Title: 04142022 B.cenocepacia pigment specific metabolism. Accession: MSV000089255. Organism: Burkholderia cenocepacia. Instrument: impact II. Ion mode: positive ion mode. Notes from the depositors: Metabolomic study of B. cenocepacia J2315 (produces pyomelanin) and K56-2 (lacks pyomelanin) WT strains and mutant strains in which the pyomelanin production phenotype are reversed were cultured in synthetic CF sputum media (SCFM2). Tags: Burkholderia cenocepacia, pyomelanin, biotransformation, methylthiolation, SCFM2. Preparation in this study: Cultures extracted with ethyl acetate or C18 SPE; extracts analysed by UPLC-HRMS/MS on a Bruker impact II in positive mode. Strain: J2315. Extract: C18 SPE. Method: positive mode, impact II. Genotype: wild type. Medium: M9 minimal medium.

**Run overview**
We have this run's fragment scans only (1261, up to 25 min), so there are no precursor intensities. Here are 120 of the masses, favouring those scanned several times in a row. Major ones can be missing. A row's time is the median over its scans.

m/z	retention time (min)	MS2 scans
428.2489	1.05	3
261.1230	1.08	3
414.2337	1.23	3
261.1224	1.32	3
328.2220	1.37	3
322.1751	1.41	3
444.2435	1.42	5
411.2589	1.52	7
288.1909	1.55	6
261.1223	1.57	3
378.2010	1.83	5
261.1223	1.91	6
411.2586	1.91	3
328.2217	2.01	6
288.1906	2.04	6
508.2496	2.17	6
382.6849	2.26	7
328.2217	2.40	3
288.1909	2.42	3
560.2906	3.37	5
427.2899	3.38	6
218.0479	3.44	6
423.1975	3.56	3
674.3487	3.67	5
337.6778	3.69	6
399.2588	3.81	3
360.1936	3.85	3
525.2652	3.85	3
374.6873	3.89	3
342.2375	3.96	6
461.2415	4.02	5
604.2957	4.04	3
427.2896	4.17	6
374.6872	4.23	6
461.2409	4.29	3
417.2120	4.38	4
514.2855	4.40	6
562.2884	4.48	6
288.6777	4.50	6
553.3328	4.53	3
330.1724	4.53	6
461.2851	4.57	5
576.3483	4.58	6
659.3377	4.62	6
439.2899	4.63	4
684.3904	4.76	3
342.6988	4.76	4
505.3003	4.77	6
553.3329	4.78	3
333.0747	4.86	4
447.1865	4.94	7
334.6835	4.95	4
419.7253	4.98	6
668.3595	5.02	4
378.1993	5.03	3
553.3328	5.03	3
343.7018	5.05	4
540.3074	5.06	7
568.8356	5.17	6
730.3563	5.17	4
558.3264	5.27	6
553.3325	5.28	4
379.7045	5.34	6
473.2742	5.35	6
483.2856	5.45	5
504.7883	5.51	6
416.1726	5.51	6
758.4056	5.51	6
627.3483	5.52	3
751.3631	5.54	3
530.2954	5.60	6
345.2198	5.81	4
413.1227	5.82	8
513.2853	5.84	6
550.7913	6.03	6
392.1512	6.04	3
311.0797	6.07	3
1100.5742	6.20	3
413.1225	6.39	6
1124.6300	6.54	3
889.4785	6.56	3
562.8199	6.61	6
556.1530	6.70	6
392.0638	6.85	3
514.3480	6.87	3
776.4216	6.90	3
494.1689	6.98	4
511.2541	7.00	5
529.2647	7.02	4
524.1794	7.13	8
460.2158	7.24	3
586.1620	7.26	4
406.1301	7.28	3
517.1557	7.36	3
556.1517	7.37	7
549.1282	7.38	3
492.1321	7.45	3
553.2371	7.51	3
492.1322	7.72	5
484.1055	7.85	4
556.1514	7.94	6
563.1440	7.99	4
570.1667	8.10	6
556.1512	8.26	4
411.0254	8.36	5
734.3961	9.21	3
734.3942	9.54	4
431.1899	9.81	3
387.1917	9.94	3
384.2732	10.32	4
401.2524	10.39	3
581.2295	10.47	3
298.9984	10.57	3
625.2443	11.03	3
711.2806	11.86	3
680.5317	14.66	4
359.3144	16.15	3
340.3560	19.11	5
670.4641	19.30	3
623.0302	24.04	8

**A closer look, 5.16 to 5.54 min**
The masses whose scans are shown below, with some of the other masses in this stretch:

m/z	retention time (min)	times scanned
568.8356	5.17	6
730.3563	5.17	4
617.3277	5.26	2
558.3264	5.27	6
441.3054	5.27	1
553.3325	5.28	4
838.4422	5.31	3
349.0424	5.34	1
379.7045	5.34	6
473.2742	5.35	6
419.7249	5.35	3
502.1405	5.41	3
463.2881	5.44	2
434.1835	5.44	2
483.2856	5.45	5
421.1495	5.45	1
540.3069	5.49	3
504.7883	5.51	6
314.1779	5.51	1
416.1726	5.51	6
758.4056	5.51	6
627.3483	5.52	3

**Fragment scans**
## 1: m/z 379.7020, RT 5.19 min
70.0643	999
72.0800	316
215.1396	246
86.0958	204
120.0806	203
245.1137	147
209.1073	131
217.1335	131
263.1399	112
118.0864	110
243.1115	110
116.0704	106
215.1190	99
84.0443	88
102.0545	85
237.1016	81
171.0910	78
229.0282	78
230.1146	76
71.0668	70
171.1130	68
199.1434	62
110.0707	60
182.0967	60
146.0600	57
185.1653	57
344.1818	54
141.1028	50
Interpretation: Fragments with one fitting formula: 120.0806 C8H10N+, 116.0704 C5H10NO2+, 86.0958 C5H12N+, 72.0800 C4H10N+, 70.0643 C4H8N+.

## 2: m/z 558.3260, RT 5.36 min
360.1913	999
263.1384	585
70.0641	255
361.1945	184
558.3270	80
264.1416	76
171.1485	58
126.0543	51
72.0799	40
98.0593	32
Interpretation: [M+H]+ of C29H43N5O6; probably CC(C)C(N)C(=O)NC(C(=O)N1CCCC1C(=O)N1CCCC1C(=O)NC(Cc1ccccc1)C(=O)O)C(C)C or a near isomer. Class: Polypeptides.

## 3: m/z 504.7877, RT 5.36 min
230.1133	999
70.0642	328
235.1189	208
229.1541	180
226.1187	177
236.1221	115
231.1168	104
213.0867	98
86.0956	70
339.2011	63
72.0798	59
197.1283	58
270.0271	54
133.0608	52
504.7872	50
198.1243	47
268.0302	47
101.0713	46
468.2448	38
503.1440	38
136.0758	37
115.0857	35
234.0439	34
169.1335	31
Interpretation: Fragments with one fitting formula: 86.0956 C5H12N+, 72.0798 C4H10N+, 70.0642 C4H8N+.

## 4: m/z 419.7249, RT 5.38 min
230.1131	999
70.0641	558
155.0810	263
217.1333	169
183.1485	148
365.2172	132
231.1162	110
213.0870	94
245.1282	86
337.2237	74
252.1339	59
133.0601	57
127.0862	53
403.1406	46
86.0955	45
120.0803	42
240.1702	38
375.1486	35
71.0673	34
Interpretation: Fragments with one fitting formula: 155.0810 C7H11N2O2+, 127.0862 C6H11N2O+, 70.0641 C4H8N+.

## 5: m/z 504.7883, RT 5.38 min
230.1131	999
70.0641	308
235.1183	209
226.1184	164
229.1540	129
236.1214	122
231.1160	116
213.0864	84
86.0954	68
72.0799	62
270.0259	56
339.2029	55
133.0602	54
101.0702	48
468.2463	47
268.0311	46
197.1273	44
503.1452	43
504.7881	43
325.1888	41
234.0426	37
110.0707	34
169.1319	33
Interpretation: Fragments with one fitting formula: 86.0954 C5H12N+, 72.0799 C4H10N+.

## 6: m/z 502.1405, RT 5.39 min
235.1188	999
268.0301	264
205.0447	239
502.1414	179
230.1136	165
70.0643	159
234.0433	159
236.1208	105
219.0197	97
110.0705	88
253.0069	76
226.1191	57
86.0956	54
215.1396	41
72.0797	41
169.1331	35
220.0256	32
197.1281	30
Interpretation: Fragments with one fitting formula: 110.0705 C5H8N3+, 86.0956 C5H12N+, 70.0643 C4H8N+.

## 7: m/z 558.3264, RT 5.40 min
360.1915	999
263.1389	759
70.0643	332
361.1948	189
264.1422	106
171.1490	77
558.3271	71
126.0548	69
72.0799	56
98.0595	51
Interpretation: [M+H]+ of C29H43N5O6; probably CC(C)C(N)C(=O)NC(C(=O)N1CCCC1C(=O)N1CCCC1C(=O)NC(Cc1ccccc1)C(=O)O)C(C)C or a near isomer. Class: Polypeptides.

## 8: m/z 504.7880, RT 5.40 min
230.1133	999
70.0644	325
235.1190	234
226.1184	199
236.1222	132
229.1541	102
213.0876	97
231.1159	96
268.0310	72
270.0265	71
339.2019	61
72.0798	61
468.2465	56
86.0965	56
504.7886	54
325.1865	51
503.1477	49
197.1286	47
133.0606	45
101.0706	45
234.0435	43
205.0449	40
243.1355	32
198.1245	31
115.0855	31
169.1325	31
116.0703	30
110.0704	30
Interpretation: Fragments with one fitting formula: 86.0965 C5H12N+, 72.0798 C4H10N+, 70.0644 C4H8N+.

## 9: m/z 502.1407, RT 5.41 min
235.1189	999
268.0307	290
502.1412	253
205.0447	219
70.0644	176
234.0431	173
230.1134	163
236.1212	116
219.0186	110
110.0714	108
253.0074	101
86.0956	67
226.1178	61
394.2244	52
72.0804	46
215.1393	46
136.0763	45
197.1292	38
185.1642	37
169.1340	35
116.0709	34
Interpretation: Fragments with one fitting formula: 86.0956 C5H12N+, 70.0644 C4H8N+.

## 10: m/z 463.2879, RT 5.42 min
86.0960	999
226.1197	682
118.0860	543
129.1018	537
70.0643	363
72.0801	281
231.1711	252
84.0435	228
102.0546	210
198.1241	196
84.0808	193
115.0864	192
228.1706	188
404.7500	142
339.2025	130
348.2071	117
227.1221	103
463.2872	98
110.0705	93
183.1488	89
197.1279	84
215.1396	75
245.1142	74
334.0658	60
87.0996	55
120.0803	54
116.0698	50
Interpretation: Ion formula probably C22H40N4NaO5+. Another ion of the same compound would help confirm this.

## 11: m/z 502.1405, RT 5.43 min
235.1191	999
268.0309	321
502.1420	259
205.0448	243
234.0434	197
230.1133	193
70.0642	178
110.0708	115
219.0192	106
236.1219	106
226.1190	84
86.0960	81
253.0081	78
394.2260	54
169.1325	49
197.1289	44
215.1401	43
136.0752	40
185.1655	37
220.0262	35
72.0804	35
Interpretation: Fragments with one fitting formula: 110.0708 C5H8N3+, 86.0960 C5H12N+, 70.0642 C4H8N+.

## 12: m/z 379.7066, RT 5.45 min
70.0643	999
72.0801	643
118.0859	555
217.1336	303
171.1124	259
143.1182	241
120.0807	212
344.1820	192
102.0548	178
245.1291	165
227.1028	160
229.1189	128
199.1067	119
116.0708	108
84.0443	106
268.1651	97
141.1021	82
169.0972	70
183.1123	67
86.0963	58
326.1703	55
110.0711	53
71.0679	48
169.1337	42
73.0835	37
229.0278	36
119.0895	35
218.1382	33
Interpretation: Fragments with one fitting formula: 171.1124 C8H15N2O2+, 120.0807 C8H10N+, 118.0859 C5H12NO2+, 72.0801 C4H10N+, 70.0643 C4H8N+.

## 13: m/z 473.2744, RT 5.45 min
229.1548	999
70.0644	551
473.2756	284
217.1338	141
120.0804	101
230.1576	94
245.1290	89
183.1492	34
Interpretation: Ion formula C25H37N4O5+; adduct and structure open. This scan alone may not settle the call.

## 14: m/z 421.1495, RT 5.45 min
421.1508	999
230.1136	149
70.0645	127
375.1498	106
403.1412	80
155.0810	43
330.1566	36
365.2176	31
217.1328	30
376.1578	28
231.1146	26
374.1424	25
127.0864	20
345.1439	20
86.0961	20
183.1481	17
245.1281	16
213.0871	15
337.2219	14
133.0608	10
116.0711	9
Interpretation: Fragments with one fitting formula: 155.0810 C7H11N2O2+, 127.0864 C6H11N2O+, 86.0961 C5H12N+, 70.0645 C4H8N+.

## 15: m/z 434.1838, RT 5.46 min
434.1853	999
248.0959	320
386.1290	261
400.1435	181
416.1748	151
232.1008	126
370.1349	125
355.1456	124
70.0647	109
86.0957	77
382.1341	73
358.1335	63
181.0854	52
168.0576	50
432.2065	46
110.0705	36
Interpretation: Ion formula probably C20H28N5O4S+. Another ion of the same compound would help confirm this.

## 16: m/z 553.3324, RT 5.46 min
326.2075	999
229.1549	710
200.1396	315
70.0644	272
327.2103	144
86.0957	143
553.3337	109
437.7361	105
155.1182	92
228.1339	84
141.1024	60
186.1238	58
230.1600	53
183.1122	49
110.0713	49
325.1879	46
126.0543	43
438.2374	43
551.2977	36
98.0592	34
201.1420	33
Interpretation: Tentatively CCC(C)C(NC(=O)C(N)CC(N)=O)C(=O)N1CCCC1C(=O)N1CCCC1C(=O)NC(CC(C)C)C(=O)O or a related isomer (C26H44N6O7, [M+H]+). Class: Polypeptides.

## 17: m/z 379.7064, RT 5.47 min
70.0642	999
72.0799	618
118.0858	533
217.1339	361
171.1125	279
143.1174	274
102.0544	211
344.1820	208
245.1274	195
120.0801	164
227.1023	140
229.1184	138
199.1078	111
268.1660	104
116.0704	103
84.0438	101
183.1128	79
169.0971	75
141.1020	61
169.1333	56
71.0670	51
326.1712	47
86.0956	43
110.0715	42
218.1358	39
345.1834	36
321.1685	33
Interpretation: Fragments with one fitting formula: 171.1125 C8H15N2O2+, 143.1174 C7H15N2O+, 118.0858 C5H12NO2+, 72.0799 C4H10N+, 70.0642 C4H8N+.

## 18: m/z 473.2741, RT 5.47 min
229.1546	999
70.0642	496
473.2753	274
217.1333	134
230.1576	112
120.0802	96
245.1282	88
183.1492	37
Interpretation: Ion formula C25H37N4O5+; adduct and structure open.

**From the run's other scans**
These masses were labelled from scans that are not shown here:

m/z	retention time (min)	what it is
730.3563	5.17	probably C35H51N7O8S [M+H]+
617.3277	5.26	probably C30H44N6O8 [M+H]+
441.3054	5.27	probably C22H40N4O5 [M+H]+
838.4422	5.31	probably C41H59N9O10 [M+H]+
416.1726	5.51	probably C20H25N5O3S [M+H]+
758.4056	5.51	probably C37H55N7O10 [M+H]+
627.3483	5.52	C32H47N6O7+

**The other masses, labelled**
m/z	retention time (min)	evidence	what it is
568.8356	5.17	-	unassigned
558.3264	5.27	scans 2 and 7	likely CC(C)C(N)C(=O)NC(C(=O)N1CCCC1C(=O)N1CCCC1C(=O)NC(Cc1ccccc1)C(=O)O)C(C)C or an isomer, C29H43N5O6 [M+H]+
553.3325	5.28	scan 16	tentatively CCC(C)C(NC(=O)C(N)CC(N)=O)C(=O)N1CCCC1C(=O)N1CCCC1C(=O)NC(CC(C)C)C(=O)O or an isomer, C26H44N6O7 [M+H]+
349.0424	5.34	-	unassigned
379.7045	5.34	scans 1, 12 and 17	unassigned
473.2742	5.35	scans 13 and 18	probably C25H37N4O5+
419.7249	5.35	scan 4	unassigned
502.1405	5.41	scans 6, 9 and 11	unassigned
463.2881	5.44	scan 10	tentatively C22H40N4NaO5+
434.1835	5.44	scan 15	tentatively C20H28N5O4S+
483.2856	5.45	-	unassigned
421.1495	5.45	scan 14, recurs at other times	unassigned (perhaps background, or a peak's tail)
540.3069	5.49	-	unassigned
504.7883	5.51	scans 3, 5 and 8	unassigned
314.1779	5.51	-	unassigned